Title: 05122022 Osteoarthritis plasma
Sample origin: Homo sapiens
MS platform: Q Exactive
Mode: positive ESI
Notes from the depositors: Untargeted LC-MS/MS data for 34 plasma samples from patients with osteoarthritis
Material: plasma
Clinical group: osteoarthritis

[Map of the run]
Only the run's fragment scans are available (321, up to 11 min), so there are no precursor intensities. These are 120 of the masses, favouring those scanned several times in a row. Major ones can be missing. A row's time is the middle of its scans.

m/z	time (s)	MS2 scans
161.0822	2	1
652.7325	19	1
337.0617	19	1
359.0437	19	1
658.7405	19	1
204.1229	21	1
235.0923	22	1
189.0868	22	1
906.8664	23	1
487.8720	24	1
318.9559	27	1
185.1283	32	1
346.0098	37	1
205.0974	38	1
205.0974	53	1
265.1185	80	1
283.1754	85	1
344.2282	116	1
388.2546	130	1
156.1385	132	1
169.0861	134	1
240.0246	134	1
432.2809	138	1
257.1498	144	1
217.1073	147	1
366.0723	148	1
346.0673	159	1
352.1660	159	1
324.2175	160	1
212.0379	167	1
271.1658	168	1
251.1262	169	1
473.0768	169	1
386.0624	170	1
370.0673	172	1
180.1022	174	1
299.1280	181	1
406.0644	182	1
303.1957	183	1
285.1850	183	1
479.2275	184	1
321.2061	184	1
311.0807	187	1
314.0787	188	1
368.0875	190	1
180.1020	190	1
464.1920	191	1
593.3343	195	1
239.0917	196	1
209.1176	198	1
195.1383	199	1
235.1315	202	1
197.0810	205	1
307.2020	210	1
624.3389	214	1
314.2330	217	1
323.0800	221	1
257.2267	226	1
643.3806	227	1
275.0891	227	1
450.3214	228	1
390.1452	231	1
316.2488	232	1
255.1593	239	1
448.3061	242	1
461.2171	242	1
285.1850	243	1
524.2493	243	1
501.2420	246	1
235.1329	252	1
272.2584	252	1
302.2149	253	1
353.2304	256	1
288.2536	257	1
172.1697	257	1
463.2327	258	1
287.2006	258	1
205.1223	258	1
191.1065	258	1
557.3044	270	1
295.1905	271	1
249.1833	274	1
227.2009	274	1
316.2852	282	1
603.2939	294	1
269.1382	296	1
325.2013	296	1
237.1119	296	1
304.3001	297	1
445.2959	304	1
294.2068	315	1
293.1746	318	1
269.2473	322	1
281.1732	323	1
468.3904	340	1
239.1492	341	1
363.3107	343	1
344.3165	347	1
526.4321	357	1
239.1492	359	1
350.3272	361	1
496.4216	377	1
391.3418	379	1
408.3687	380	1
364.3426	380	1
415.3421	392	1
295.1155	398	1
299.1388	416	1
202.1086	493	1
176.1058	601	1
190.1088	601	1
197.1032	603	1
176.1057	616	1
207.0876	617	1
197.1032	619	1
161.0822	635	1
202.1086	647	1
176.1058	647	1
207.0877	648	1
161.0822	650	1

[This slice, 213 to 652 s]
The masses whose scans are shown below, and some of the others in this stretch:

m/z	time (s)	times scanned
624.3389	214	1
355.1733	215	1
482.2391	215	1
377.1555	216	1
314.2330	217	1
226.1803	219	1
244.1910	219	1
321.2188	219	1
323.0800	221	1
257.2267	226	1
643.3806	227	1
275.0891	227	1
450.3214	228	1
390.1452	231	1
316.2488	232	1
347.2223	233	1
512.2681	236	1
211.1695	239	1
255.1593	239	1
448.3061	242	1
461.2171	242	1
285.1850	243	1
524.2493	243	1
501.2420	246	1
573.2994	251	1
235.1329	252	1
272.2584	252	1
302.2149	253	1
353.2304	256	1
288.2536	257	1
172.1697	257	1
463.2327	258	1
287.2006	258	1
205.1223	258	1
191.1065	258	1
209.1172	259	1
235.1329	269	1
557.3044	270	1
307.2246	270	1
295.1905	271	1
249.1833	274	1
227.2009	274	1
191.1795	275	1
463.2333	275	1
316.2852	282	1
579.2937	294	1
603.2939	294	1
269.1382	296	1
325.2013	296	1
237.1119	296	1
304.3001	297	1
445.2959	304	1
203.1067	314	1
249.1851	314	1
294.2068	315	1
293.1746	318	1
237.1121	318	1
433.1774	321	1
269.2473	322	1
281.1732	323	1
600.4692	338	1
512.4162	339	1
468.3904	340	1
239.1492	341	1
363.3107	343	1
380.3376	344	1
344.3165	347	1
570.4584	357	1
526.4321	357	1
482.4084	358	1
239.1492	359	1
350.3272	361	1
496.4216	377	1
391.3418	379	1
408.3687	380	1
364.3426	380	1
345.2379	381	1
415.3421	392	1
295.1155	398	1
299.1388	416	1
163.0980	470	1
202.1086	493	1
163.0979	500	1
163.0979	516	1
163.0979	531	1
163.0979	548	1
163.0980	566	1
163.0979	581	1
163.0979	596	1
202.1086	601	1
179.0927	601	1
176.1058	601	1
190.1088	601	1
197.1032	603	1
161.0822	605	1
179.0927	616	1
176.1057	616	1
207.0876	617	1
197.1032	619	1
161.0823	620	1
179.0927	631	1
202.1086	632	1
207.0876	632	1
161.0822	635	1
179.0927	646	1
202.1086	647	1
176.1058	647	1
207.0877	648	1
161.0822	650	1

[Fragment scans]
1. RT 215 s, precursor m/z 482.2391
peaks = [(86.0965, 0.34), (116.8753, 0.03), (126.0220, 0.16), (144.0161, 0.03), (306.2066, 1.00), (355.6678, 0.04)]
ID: Precursor loses C6H8O6 to 306.2066. Fragments with one fitting formula: 86.0965 C5H12N+. Commonly read as 86.0965 (leucine or isoleucine immonium), though other structures fit.

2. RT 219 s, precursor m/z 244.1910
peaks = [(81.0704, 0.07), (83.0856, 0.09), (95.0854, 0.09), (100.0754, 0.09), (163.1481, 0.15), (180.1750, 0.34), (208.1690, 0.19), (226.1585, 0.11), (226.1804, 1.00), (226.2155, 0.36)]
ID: C13H26NO3+; most likely C13H25NO3 as [M+H]+. No structure assigned.
Fragment ions:
- m/z 226.1804 C13H24NO2+ (H2O lost)
- m/z 208.1690 C13H22NO+ (2 H2O lost)
- m/z 180.1750 C12H22N+ (CH2O2 + H2O lost)
- m/z 163.1481 C12H19+
- m/z 100.0754 C5H10NO+
- m/z 95.0854 C7H11+
- m/z 83.0856 C6H11+
- m/z 81.0704 C6H9+
Ranked candidates for C13H25NO3 [M+H]+:
- CN(C)C(=O)CCCCCCCCCC(=O)O (in silico) 9%
- N-Undecanoylglycine, CCCCCCCCCCC(=O)NCC(=O)O 4%
- 12-formamidododecanoic acid, O=CNCCCCCCCCCCCC(=O)O 4%
- 12-(methylamino)-12-oxododecanoic acid, CNC(=O)CCCCCCCCCCC(=O)O 3%
- not listed 80%

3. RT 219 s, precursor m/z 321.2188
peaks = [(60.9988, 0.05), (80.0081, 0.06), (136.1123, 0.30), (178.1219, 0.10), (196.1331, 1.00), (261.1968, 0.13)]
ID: Tentative composition C18H29N2O3+.
Fragment ions:
- m/z 261.1968 C16H25N2O+ (C2H4O2 lost)
- m/z 196.1331 C11H18NO2+
- m/z 178.1219 C11H16NO+
- m/z 136.1123 C9H14N+

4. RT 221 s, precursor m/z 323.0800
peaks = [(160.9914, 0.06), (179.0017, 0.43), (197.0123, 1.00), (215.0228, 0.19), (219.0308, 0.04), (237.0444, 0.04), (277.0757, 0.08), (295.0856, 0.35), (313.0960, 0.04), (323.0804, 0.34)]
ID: Reads as metal adduct ion.

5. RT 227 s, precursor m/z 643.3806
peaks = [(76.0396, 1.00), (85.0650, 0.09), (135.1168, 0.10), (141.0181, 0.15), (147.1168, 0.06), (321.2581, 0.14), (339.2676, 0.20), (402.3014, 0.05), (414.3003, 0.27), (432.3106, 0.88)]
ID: [M+NH4]+ of C32H51NO11; a weak lead is Glycochenodeoxycholic acid 3-glucuronide, CC(CCC(=O)NCC(=O)O)C1CCC2C3C(O)CC4CC(OC5OC(C(=O)O)C(O)C(O)C5O)CCC4(C)C3CCC12C or something close to it. Class: Steroids and steroid derivatives.
Fragment ions:
- m/z 432.3106 C26H42NO4+
- m/z 414.3003 C26H40NO3+
- m/z 402.3014 C25H40NO3+
- m/z 339.2676 C24H35O+
- m/z 321.2581 C24H33+
- m/z 147.1168 C11H15+
- m/z 141.0181 C6H5O4+
- m/z 135.1168 C10H15+
- m/z 85.0650 C5H9O+
- m/z 76.0396 C2H6NO2+
Ranked candidates for C32H51NO11 [M+NH4]+:
- Glycochenodeoxycholic acid 3-glucuronide, CC(CCC(=O)NCC(=O)O)C1CCC2C3C(O)CC4CC(OC5OC(C(=O)O)C(O)C(O)C5O)CCC4(C)C3CCC12C 33%
- not listed 67%

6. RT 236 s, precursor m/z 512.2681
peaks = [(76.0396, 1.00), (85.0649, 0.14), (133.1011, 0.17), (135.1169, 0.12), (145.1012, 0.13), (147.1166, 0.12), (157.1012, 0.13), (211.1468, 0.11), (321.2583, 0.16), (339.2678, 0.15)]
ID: C26H42NO7S+; most likely C26H41NO7S as [M+H]+. No structure assigned. Class: Steroids and steroid derivatives.
Fragment ions:
- m/z 339.2678 C24H35O+
- m/z 321.2583 C24H33+
- m/z 157.1012 C12H13+
- m/z 147.1166 C11H15+
- m/z 145.1012 C11H13+
- m/z 135.1169 C10H15+
- m/z 133.1011 C10H13+
- m/z 85.0649 C5H9O+
- m/z 76.0396 C2H6NO2+
Ranked candidates:
- CC(CCC(=O)NCC(=O)O)C1CCC2C3CC=C4CC(OS(=O)(=O)O)CCC4(C)C3CCC12C as [M+H]+ 27%
- CC(CCC(=O)NCC(=O)O)C1CCC2C3C(O)CC4CC(OS(=O)(=O)O)CCC4(C)C3CCC12C as [M+H-H2O]+ 5%
- not listed 68%

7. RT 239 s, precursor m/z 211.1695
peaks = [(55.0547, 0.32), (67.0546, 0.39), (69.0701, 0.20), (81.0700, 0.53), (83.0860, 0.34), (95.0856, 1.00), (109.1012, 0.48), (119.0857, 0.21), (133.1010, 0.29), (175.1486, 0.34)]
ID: Likely the lipid FA 13:1;O (C13H24O3, [M+H-H2O]+).
Fragment ions:
- m/z 175.1486 C13H19+ (2 H2O lost)
- m/z 133.1010 C10H13+
- m/z 109.1012 C8H13+
- m/z 95.0856 C7H11+
- m/z 83.0860 C6H11+
- m/z 81.0700 C6H9+
- m/z 69.0701 C5H9+
- m/z 67.0546 C5H7+
- m/z 55.0547 C4H7+

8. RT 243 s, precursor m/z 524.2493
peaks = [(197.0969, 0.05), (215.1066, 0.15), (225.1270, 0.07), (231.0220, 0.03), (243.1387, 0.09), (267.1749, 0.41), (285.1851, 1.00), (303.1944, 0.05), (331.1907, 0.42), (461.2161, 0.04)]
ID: C26H38NO10+; most likely C26H34O10 as [M+NH4]+. No structure assigned. Class: Prenol lipids.
Fragment ions:
- m/z 461.2161 C25H33O8+ (CH5NO2 lost)
- m/z 331.1907 C20H27O4+
- m/z 303.1944 C19H27O3+
- m/z 285.1851 C19H25O2+
- m/z 267.1749 C19H23O+
- m/z 243.1387 C16H19O2+
- m/z 225.1270 C16H17O+
- m/z 215.1066 C14H15O2+
- m/z 197.0969 C14H13O+

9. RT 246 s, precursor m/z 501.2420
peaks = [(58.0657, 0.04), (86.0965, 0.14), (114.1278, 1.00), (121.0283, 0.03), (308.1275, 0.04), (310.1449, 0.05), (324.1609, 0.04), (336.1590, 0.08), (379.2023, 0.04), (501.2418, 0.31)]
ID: [M+H]+ of C27H36N2O5S, probably CCCCNCCCOc1ccc(C(=O)c2c(CCCC)oc3ccc(NS(C)(=O)=O)cc23)cc1.
Fragment ions:
- m/z 501.2418 C27H37N2O5S+ (precursor)
- m/z 379.2023 C23H27N2O3+
- m/z 336.1590 C21H22NO3+
- m/z 324.1609 C20H22NO3+
- m/z 310.1449 C19H20NO3+
- m/z 114.1278 C7H16N+ (piece *CCCNCCCC)
- m/z 86.0965 C5H12N+ (piece *CNCCCC)
Ranked candidates for C27H36N2O5S [M+H]+:
- CCCCNCCCOc1ccc(C(=O)c2c(CCCC)oc3ccc(NS(C)(=O)=O)cc23)cc1 73%
- not listed 27%

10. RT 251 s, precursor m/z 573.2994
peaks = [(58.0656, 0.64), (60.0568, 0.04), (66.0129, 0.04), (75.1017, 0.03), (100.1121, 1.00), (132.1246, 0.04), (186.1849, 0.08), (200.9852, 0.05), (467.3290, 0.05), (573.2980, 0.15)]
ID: Fragments with one fitting formula: 100.1121 C6H14N+, 58.0656 C3H8N+.

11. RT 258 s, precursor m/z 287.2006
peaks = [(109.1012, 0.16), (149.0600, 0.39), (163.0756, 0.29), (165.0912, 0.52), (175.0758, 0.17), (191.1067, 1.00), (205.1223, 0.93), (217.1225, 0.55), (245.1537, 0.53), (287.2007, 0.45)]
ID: Composition C19H27O2+; not identified further. Class: Prenol lipids.
Fragment ions:
- m/z 287.2007 C19H27O2+ (precursor)
- m/z 245.1537 C16H21O2+ (C3H6 lost)
- m/z 217.1225 C14H17O2+ (C5H10 lost)
- m/z 205.1223 C13H17O2+ (C6H10 lost)
- m/z 191.1067 C12H15O2+ (C7H12 lost)
- m/z 175.0758 C11H11O2+
- m/z 165.0912 C10H13O2+
- m/z 163.0756 C10H11O2+
- m/z 149.0600 C9H9O2+
- m/z 109.1012 C8H13+

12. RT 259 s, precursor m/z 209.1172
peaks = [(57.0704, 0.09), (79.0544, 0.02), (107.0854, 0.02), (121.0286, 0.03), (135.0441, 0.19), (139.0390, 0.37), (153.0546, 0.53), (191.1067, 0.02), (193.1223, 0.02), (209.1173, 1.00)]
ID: Composition C12H17O3+; not identified further.
Fragment ions:
- m/z 209.1173 C12H17O3+ (precursor)
- m/z 191.1067 C12H15O2+ (H2O lost)
- m/z 153.0546 C8H9O3+ (C4H8 lost)
- m/z 139.0390 C7H7O3+ (C5H10 lost)
- m/z 135.0441 C8H7O2+ (C4H10O lost)
- m/z 121.0286 C7H5O2+ (C5H12O lost)
- m/z 107.0854 C8H11+
- m/z 79.0544 C6H7+
- m/z 57.0704 C4H9+

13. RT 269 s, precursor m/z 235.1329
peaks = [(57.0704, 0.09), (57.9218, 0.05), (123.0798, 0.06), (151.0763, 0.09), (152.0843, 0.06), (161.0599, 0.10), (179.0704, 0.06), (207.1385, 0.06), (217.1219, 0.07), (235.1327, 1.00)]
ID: Composition C14H19O3+; not identified further.
Fragment ions:
- m/z 235.1327 C14H19O3+ (precursor)
- m/z 217.1219 C14H17O2+ (H2O lost)
- m/z 207.1385 C13H19O2+ (CO lost)
- m/z 179.0704 C10H11O3+ (C4H8 lost)
- m/z 161.0599 C10H9O2+ (C4H10O lost)
- m/z 151.0763 C9H11O2+ (C5H8O lost)
- m/z 123.0798 C8H11O+
- m/z 57.0704 C4H9+
Ranked candidates for C14H18O3 [M+H]+:
- Cc1c(O)c(C)c2c(c1C=O)OC(C)(C)CC2 17%
- Cc1c(C)c2c(c(C=O)c1O)CCC(C)(C)O2 6%
- Cc1c(O)c(C=O)c(C)c2c1CCC(C)(C)O2 5%
- not listed 72%

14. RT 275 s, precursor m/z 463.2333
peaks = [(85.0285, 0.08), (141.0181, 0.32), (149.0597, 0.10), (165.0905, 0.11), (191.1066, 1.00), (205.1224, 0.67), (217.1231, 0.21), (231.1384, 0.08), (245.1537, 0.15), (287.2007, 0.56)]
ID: Composition C25H35O8+; not identified further.
Fragment ions:
- m/z 287.2007 C19H27O2+
- m/z 245.1537 C16H21O2+
- m/z 231.1384 C15H19O2+
- m/z 217.1231 C14H17O2+
- m/z 205.1224 C13H17O2+
- m/z 191.1066 C12H15O2+
- m/z 165.0905 C10H13O2+
- m/z 149.0597 C9H9O2+
- m/z 141.0181 C6H5O4+
- m/z 85.0285 C4H5O2+

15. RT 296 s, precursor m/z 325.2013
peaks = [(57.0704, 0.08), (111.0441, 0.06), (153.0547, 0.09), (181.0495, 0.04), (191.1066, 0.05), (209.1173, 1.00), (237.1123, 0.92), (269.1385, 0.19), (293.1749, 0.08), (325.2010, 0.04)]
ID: Tentative composition C18H29O5+.
Fragment ions:
- m/z 325.2010 C18H29O5+ (precursor)
- m/z 293.1749 C17H25O4+ (CH4O lost)
- m/z 269.1385 C14H21O5+ (C4H8 lost)
- m/z 237.1123 C13H17O4+ (C5H12O lost)
- m/z 209.1173 C12H17O3+
- m/z 191.1066 C12H15O2+
- m/z 181.0495 C9H9O4+
- m/z 153.0547 C8H9O3+
- m/z 111.0441 C6H7O2+
- m/z 57.0704 C4H9+

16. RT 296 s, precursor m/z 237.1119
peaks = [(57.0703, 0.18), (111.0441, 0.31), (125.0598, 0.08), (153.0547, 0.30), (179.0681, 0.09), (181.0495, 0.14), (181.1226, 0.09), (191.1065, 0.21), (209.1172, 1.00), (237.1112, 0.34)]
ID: Composition C13H17O4+; not identified further.
Fragment ions:
- m/z 237.1112 C13H17O4+ (precursor)
- m/z 209.1172 C12H17O3+ (CO lost)
- m/z 191.1065 C12H15O2+ (CH2O2 lost)
- m/z 181.1226 C11H17O2+ (C2O2 lost)
- m/z 181.0495 C9H9O4+ (C4H8 lost)
- m/z 153.0547 C8H9O3+ (C5H8O lost)
- m/z 125.0598 C7H9O2+
- m/z 111.0441 C6H7O2+
- m/z 57.0703 C4H9+
Ranked candidates for C13H16O4 [M+H]+:
- CC1(C)CC(=O)C2=C(C1)OC1OC(=O)CC21C 11%
- CC1(C)CC(=O)C2=C(C1)OC1(CCC(=O)O1)C2 6%
- not listed 83%

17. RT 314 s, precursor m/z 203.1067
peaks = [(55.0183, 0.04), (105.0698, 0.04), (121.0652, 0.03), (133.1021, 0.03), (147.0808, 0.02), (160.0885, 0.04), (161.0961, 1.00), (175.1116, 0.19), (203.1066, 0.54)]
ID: Composition C13H15O2+; not identified further.
Fragment ions:
- m/z 203.1066 C13H15O2+ (precursor)
- m/z 175.1116 C12H15O+ (CO lost)
- m/z 161.0961 C11H13O+ (C2H2O lost)
- m/z 105.0698 C8H9+ (C5H6O2 lost)

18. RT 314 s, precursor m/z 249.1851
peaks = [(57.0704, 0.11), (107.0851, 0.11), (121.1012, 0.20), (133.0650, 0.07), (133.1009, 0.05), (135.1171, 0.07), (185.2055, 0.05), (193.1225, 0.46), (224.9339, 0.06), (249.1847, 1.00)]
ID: C16H25O2+; most likely C16H24O2 as [M+H]+. No structure assigned.
Fragment ions:
- m/z 249.1847 C16H25O2+ (precursor)
- m/z 193.1225 C12H17O2+ (C4H8 lost)
- m/z 135.1171 C10H15+
- m/z 133.1009 C10H13+
- m/z 133.0650 C9H9O+
- m/z 121.1012 C9H13+
- m/z 107.0851 C8H11+
- m/z 57.0704 C4H9+
Ranked candidates for C16H24O2 [M+H]+:
- 3',5'-Bis(tert-butyl)-4'-hydroxyacetophenone, CC(=O)c1cc(C(C)(C)C)c(O)c(C(C)(C)C)c1 15%
- butyl 2,3,4,5,6-pentamethylbenzoate, CCCCOC(=O)c1c(C)c(C)c(C)c(C)c1C 4%
- not listed 81%

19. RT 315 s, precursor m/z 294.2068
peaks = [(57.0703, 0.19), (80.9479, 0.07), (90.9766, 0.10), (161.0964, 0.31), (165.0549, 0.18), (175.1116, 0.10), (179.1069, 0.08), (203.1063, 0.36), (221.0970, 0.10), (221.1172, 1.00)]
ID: Composition C17H28NO3+; not identified further.
Fragment ions:
- m/z 221.1172 C13H17O3+ (C4H11N lost)
- m/z 179.1069 C11H15O2+
- m/z 175.1116 C12H15O+
- m/z 165.0549 C9H9O3+
- m/z 161.0964 C11H13O+
- m/z 57.0703 C4H9+

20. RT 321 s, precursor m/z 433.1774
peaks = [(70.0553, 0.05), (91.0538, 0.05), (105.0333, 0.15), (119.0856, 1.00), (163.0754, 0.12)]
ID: Fragments with one fitting formula: 119.0856 C9H11+. Tentative formulas, best first: C23H30O6P+ 0.29.

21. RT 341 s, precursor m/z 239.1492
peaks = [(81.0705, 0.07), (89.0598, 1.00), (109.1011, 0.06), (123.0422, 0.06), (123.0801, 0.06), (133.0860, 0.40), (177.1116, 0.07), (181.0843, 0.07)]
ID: Composition C10H23O6+; not identified further. Class: Organooxygen compounds. May be an in-source fragment.
Fragment ions:
- m/z 177.1116 C8H17O4+ (C2H6O2 lost)
- m/z 133.0860 C6H13O3+
- m/z 123.0801 C8H11O+
- m/z 109.1011 C8H13+
- m/z 89.0598 C4H9O2+
- m/z 81.0705 C6H9+

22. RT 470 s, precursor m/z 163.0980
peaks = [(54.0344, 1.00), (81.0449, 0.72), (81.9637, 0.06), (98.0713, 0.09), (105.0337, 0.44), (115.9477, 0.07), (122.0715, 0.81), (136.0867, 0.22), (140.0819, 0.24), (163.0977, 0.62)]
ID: Composition C8H11N4+; not identified further.
Fragment ions:
- m/z 163.0977 C8H11N4+ (precursor)
- m/z 136.0867 C7H10N3+ (HCN lost)
- m/z 122.0715 C6H8N3+ (C2H3N lost)
- m/z 98.0713 C4H8N3+ (C4H3N lost)
- m/z 81.0449 C4H5N2+ (C4H6N2 lost)
- m/z 54.0344 C3H4N+

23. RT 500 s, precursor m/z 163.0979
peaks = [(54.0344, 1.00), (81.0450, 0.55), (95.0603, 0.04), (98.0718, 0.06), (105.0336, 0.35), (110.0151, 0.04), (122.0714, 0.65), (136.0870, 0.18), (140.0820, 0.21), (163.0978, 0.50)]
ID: Composition C8H11N4+; not identified further.
Fragment ions:
- m/z 163.0978 C8H11N4+ (precursor)
- m/z 136.0870 C7H10N3+ (HCN lost)
- m/z 122.0714 C6H8N3+ (C2H3N lost)
- m/z 98.0718 C4H8N3+ (C4H3N lost)
- m/z 95.0603 C5H7N2+ (C3H4N2 lost)
- m/z 81.0450 C4H5N2+ (C4H6N2 lost)
- m/z 54.0344 C3H4N+

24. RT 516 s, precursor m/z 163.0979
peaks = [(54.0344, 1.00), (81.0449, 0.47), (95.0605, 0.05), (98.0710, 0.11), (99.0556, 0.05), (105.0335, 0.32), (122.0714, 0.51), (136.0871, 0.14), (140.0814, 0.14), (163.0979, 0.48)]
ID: Composition C8H11N4+; not identified further.
Fragment ions:
- m/z 163.0979 C8H11N4+ (precursor)
- m/z 136.0871 C7H10N3+ (HCN lost)
- m/z 122.0714 C6H8N3+ (C2H3N lost)
- m/z 98.0710 C4H8N3+ (C4H3N lost)
- m/z 95.0605 C5H7N2+ (C3H4N2 lost)
- m/z 81.0449 C4H5N2+ (C4H6N2 lost)
- m/z 54.0344 C3H4N+

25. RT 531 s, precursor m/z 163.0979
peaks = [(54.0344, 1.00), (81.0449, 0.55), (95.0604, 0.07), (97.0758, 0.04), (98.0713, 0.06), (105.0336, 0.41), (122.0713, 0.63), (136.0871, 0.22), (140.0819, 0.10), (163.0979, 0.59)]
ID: Composition C8H11N4+; not identified further.
Fragment ions:
- m/z 163.0979 C8H11N4+ (precursor)
- m/z 136.0871 C7H10N3+ (HCN lost)
- m/z 122.0713 C6H8N3+ (C2H3N lost)
- m/z 98.0713 C4H8N3+ (C4H3N lost)
- m/z 97.0758 C5H9N2+ (C3H2N2 lost)
- m/z 95.0604 C5H7N2+ (C3H4N2 lost)
- m/z 81.0449 C4H5N2+ (C4H6N2 lost)
- m/z 54.0344 C3H4N+

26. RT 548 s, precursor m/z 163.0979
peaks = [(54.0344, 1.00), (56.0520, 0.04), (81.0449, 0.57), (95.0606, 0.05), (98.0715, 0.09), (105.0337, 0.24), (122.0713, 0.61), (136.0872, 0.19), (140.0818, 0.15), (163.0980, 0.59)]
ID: Composition C8H11N4+; not identified further.
Fragment ions:
- m/z 163.0980 C8H11N4+ (precursor)
- m/z 136.0872 C7H10N3+ (HCN lost)
- m/z 122.0713 C6H8N3+ (C2H3N lost)
- m/z 98.0715 C4H8N3+ (C4H3N lost)
- m/z 95.0606 C5H7N2+ (C3H4N2 lost)
- m/z 81.0449 C4H5N2+ (C4H6N2 lost)
- m/z 54.0344 C3H4N+

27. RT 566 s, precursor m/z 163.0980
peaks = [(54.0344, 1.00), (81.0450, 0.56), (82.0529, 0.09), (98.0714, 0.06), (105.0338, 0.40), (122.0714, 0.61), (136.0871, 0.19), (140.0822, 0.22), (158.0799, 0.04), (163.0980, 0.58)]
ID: Composition C8H11N4+; not identified further.
Fragment ions:
- m/z 163.0980 C8H11N4+ (precursor)
- m/z 136.0871 C7H10N3+ (HCN lost)
- m/z 122.0714 C6H8N3+ (C2H3N lost)
- m/z 98.0714 C4H8N3+ (C4H3N lost)
- m/z 81.0450 C4H5N2+ (C4H6N2 lost)
- m/z 54.0344 C3H4N+

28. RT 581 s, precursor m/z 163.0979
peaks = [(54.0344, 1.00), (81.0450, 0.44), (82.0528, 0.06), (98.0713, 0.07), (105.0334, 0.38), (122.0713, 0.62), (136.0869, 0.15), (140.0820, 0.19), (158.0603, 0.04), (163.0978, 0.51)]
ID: Composition C8H11N4+; not identified further.
Fragment ions:
- m/z 163.0978 C8H11N4+ (precursor)
- m/z 136.0869 C7H10N3+ (HCN lost)
- m/z 122.0713 C6H8N3+ (C2H3N lost)
- m/z 98.0713 C4H8N3+ (C4H3N lost)
- m/z 81.0450 C4H5N2+ (C4H6N2 lost)
- m/z 54.0344 C3H4N+

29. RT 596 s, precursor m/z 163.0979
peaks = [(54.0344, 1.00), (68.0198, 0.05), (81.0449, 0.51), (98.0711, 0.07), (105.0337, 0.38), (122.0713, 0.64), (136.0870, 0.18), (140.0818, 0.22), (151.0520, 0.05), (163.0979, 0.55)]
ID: Composition C8H11N4+; not identified further.
Fragment ions:
- m/z 163.0979 C8H11N4+ (precursor)
- m/z 136.0870 C7H10N3+ (HCN lost)
- m/z 122.0713 C6H8N3+ (C2H3N lost)
- m/z 98.0711 C4H8N3+ (C4H3N lost)
- m/z 81.0449 C4H5N2+ (C4H6N2 lost)
- m/z 54.0344 C3H4N+

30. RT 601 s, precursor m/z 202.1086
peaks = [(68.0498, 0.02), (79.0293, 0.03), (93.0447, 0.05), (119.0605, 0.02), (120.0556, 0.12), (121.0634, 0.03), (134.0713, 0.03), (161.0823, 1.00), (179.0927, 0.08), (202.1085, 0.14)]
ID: Composition C10H12N5+; not identified further.
Fragment ions:
- m/z 202.1085 C10H12N5+ (precursor)
- m/z 161.0823 C8H9N4+ (C2H3N lost)
- m/z 120.0556 C6H6N3+ (C4H6N2 lost)
- m/z 93.0447 C5H5N2+

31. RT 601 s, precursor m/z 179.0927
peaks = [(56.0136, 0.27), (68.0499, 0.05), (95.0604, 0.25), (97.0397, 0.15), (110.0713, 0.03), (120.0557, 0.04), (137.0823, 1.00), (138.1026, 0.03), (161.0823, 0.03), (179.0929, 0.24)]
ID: Composition C8H11N4O+; not identified further.
Fragment ions:
- m/z 179.0929 C8H11N4O+ (precursor)
- m/z 137.0823 C6H9N4+ (C2H2O lost)
- m/z 120.0557 C6H6N3+ (C2H5NO lost)
- m/z 97.0397 C4H5N2O+ (C4H6N2 lost)
- m/z 95.0604 C5H7N2+ (C3H4N2O lost)
- m/z 68.0499 C4H6N+
- m/z 56.0136 C2H2NO+

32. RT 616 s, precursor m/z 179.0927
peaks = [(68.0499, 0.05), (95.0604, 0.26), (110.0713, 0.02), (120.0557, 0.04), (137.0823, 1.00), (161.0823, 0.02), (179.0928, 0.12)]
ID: Composition C8H11N4O+; not identified further.
Fragment ions:
- m/z 179.0928 C8H11N4O+ (precursor)
- m/z 137.0823 C6H9N4+ (C2H2O lost)
- m/z 120.0557 C6H6N3+ (C2H5NO lost)
- m/z 95.0604 C5H7N2+ (C3H4N2O lost)
- m/z 68.0499 C4H6N+

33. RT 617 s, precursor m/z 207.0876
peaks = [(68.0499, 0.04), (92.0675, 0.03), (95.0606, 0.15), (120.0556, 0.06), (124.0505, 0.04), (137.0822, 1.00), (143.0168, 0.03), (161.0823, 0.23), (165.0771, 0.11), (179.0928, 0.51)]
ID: Composition C9H11N4O2+; not identified further.
Fragment ions:
- m/z 179.0928 C8H11N4O+ (CO lost)
- m/z 165.0771 C7H9N4O+ (C2H2O lost)
- m/z 161.0823 C8H9N4+ (CH2O2 lost)
- m/z 137.0822 C6H9N4+ (C3H2O2 lost)
- m/z 120.0556 C6H6N3+ (C3H5NO2 lost)
- m/z 95.0606 C5H7N2+
- m/z 68.0499 C4H6N+

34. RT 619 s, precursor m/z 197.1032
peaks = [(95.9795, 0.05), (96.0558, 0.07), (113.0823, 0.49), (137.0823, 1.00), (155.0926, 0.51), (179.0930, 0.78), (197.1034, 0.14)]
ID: C8H13N4O2+; most likely C8H12N4O2 as [M+H]+. No structure assigned.
Fragment ions:
- m/z 197.1034 C8H13N4O2+ (precursor)
- m/z 179.0930 C8H11N4O+ (H2O lost)
- m/z 155.0926 C6H11N4O+ (C2H2O lost)
- m/z 137.0823 C6H9N4+ (C2H4O2 lost)
- m/z 113.0823 C4H9N4+ (C4H4O2 lost)
- m/z 96.0558 C4H6N3+

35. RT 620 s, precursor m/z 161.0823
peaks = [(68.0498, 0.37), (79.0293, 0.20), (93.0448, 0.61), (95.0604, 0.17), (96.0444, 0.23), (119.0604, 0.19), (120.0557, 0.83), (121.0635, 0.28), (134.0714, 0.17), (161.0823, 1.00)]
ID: Composition C8H9N4+; not identified further.
Fragment ions:
- m/z 161.0823 C8H9N4+ (precursor)
- m/z 134.0714 C7H8N3+ (HCN lost)
- m/z 121.0635 C6H7N3+•
- m/z 120.0557 C6H6N3+ (C2H3N lost)
- m/z 119.0604 C7H7N2+ (CH2N2 lost)
- m/z 95.0604 C5H7N2+ (C3H2N2 lost)
- m/z 93.0448 C5H5N2+ (C3H4N2 lost)
- m/z 79.0293 C4H3N2+ (C4H6N2 lost)
- m/z 68.0498 C4H6N+ (C4H3N3 lost)

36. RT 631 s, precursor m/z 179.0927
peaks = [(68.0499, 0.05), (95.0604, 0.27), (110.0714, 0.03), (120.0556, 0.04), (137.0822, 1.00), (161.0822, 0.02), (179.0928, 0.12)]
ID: Composition C8H11N4O+; not identified further.
Fragment ions:
- m/z 179.0928 C8H11N4O+ (precursor)
- m/z 137.0822 C6H9N4+ (C2H2O lost)
- m/z 120.0556 C6H6N3+ (C2H5NO lost)
- m/z 95.0604 C5H7N2+ (C3H4N2O lost)
- m/z 68.0499 C4H6N+

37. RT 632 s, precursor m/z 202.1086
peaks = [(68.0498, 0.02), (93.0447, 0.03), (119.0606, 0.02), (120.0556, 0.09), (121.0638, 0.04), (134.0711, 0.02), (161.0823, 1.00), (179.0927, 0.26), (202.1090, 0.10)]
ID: Composition C10H12N5+; not identified further.
Fragment ions:
- m/z 202.1090 C10H12N5+ (precursor)
- m/z 161.0823 C8H9N4+ (C2H3N lost)
- m/z 120.0556 C6H6N3+ (C4H6N2 lost)

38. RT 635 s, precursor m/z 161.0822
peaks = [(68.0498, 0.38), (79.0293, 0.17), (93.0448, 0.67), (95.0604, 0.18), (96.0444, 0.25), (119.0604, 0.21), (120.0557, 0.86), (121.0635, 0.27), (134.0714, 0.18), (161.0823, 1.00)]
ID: Composition C8H9N4+; not identified further.
Fragment ions:
- m/z 161.0823 C8H9N4+ (precursor)
- m/z 134.0714 C7H8N3+ (HCN lost)
- m/z 121.0635 C6H7N3+•
- m/z 120.0557 C6H6N3+ (C2H3N lost)
- m/z 119.0604 C7H7N2+ (CH2N2 lost)
- m/z 95.0604 C5H7N2+ (C3H2N2 lost)
- m/z 93.0448 C5H5N2+ (C3H4N2 lost)
- m/z 79.0293 C4H3N2+ (C4H6N2 lost)
- m/z 68.0498 C4H6N+ (C4H3N3 lost)

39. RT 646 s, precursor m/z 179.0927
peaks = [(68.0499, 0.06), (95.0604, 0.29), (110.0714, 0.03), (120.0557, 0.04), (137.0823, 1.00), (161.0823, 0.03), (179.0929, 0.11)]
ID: Composition C8H11N4O+; not identified further.
Fragment ions:
- m/z 179.0929 C8H11N4O+ (precursor)
- m/z 137.0823 C6H9N4+ (C2H2O lost)
- m/z 120.0557 C6H6N3+ (C2H5NO lost)
- m/z 95.0604 C5H7N2+ (C3H4N2O lost)
- m/z 68.0499 C4H6N+

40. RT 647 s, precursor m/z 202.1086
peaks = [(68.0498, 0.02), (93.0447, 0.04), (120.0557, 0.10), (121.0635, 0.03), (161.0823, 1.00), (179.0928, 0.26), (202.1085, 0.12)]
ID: Composition C10H12N5+; not identified further.
Fragment ions:
- m/z 202.1085 C10H12N5+ (precursor)
- m/z 161.0823 C8H9N4+ (C2H3N lost)
- m/z 120.0557 C6H6N3+ (C4H6N2 lost)

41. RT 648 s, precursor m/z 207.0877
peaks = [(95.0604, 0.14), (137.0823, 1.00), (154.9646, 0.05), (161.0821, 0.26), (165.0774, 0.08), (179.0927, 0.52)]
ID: Composition C9H11N4O2+; not identified further.
Fragment ions:
- m/z 179.0927 C8H11N4O+ (CO lost)
- m/z 165.0774 C7H9N4O+ (C2H2O lost)
- m/z 161.0821 C8H9N4+ (CH2O2 lost)
- m/z 137.0823 C6H9N4+ (C3H2O2 lost)
- m/z 95.0604 C5H7N2+

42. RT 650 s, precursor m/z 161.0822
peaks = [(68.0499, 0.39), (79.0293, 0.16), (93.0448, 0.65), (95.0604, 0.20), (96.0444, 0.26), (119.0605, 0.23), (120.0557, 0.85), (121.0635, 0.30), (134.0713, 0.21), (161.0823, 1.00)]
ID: Composition C8H9N4+; not identified further.
Fragment ions:
- m/z 161.0823 C8H9N4+ (precursor)
- m/z 134.0713 C7H8N3+ (HCN lost)
- m/z 121.0635 C6H7N3+•
- m/z 120.0557 C6H6N3+ (C2H3N lost)
- m/z 119.0605 C7H7N2+ (CH2N2 lost)
- m/z 95.0604 C5H7N2+ (C3H2N2 lost)
- m/z 93.0448 C5H5N2+ (C3H4N2 lost)
- m/z 79.0293 C4H3N2+ (C4H6N2 lost)
- m/z 68.0499 C4H6N+ (C4H3N3 lost)

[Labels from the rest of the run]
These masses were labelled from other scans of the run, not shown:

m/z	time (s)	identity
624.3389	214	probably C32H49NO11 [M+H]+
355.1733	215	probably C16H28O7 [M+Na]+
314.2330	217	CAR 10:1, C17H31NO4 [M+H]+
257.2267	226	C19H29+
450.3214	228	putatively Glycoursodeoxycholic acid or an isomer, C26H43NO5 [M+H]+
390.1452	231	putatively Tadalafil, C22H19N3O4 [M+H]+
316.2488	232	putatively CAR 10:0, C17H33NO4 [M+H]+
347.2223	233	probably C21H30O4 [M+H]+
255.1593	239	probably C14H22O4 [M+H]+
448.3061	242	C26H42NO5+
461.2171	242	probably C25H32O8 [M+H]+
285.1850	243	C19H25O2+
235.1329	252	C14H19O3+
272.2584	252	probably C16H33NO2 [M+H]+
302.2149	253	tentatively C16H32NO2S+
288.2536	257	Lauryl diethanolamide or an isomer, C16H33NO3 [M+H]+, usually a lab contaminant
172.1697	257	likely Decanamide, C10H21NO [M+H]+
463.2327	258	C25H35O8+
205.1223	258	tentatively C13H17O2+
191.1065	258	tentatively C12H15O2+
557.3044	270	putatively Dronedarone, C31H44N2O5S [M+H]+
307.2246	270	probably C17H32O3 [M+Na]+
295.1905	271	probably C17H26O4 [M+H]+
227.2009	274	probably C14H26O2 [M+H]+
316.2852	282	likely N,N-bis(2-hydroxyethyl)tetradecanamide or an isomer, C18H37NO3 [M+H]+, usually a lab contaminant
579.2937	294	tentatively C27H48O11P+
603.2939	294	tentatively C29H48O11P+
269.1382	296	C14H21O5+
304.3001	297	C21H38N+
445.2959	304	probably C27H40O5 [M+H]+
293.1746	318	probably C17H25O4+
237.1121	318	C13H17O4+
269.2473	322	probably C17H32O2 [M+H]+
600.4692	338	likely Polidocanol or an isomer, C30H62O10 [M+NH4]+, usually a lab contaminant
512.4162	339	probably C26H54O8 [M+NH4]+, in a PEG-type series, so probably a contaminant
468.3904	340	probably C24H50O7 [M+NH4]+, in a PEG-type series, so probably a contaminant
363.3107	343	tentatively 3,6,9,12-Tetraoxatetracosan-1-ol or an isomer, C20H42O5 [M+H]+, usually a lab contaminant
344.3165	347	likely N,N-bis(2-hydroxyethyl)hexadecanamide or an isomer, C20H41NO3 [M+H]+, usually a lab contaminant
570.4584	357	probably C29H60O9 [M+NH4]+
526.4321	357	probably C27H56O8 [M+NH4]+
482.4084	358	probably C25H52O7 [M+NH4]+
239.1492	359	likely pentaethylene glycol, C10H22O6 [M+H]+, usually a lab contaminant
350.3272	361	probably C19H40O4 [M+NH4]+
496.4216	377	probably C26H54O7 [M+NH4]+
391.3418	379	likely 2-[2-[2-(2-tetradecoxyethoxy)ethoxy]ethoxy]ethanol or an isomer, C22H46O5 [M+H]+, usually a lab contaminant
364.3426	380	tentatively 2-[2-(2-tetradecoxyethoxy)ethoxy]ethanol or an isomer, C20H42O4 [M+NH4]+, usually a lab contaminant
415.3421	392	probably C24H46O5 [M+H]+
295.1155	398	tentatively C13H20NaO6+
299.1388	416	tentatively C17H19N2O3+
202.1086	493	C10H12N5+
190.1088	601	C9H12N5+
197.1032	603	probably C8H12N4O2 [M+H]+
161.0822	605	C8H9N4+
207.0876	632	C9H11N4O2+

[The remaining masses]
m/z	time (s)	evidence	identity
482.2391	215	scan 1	unassigned
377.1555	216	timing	probably [M+2Na-H]+ of the molecule that gives 355.1733 (C16H28O7)
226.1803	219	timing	probably [M+H-H2O]+ of the molecule that gives 244.1910 (C13H25NO3)
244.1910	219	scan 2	probably C13H25NO3 [M+H]+
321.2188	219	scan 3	tentatively C18H29N2O3+
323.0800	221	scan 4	probably a metal adduct ion
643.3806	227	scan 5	tentatively Glycochenodeoxycholic acid 3-glucuronide or an isomer, C32H51NO11 [M+NH4]+
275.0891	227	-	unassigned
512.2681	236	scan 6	probably C26H41NO7S [M+H]+
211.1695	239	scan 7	likely FA 13:1;O, C13H24O3 [M+H-H2O]+
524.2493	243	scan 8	probably C26H34O10 [M+NH4]+
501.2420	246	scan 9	likely CCCCNCCCOc1ccc(C(=O)c2c(CCCC)oc3ccc(NS(C)(=O)=O)cc23)cc1, C27H36N2O5S [M+H]+
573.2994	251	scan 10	unassigned
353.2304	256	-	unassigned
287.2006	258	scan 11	C19H27O2+
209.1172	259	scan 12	C12H17O3+
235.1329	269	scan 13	C14H19O3+
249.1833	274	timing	probably [M+Na]+ of the molecule that gives 227.2009 (C14H26O2)
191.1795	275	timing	probably [M+H-2H2O]+ of the molecule that gives 227.2009 (C14H26O2)
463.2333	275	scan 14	C25H35O8+
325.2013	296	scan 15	tentatively C18H29O5+
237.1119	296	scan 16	C13H17O4+
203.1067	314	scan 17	C13H15O2+
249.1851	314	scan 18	probably C16H24O2 [M+H]+
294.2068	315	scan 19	C17H28NO3+
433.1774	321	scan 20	unassigned
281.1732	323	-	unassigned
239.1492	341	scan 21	C10H23O6+
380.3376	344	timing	probably [M+NH4]+ of the molecule that gives 363.3107 (tentatively 3,6,9,12-Tetraoxatetracosan-1-ol or an isomer), usually a lab contaminant
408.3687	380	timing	probably [M+NH4]+ of the molecule that gives 391.3418 (C22H46O5), usually a lab contaminant
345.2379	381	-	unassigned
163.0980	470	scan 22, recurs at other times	C8H11N4+ (perhaps background, or a peak's tail)
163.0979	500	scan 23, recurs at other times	C8H11N4+ (perhaps background, or a peak's tail)
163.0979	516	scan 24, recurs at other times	C8H11N4+ (perhaps background, or a peak's tail)
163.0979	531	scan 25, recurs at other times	C8H11N4+ (perhaps background, or a peak's tail)
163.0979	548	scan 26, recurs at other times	C8H11N4+ (perhaps background, or a peak's tail)
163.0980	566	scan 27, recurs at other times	C8H11N4+ (perhaps background, or a peak's tail)
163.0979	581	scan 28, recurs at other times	C8H11N4+ (perhaps background, or a peak's tail)
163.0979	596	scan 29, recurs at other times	C8H11N4+ (perhaps background, or a peak's tail)
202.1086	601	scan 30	C10H12N5+
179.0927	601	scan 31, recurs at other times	C8H11N4O+ (perhaps background, or a peak's tail)
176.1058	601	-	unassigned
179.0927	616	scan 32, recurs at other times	C8H11N4O+ (perhaps background, or a peak's tail)
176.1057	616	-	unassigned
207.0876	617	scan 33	C9H11N4O2+
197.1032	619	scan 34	probably C8H12N4O2 [M+H]+
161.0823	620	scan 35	C8H9N4+
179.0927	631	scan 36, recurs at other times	C8H11N4O+ (perhaps background, or a peak's tail)
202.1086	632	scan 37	C10H12N5+
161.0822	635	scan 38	C8H9N4+
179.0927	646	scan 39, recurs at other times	C8H11N4O+ (perhaps background, or a peak's tail)
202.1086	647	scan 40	C10H12N5+
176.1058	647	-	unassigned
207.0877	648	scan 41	C9H11N4O2+
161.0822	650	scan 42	C8H9N4+

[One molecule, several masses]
- At 215 s, 2 masses probably come from one molecule, C16H28O7: 355.1733 [M+Na]+ and 377.1555 [M+2Na-H]+.
- At 219 s, 2 masses probably come from one molecule, C13H25NO3: 244.1910 [M+H]+ and 226.1803 [M+H-H2O]+.
- At 274 s, 3 masses probably come from one molecule, C14H26O2: 227.2009 [M+H]+, 249.1833 [M+Na]+ and 191.1795 [M+H-2H2O]+.
- At 343 s, 2 masses probably come from one molecule, tentatively 3,6,9,12-Tetraoxatetracosan-1-ol or an isomer (C20H42O5), usually a lab contaminant: 363.3107 [M+H]+ and 380.3376 [M+NH4]+.
- At 379 s, 2 masses probably come from one molecule, likely 2-[2-[2-(2-tetradecoxyethoxy)ethoxy]ethoxy]ethanol or an isomer (C22H46O5), usually a lab contaminant: 391.3418 [M+H]+ and 408.3687 [M+NH4]+.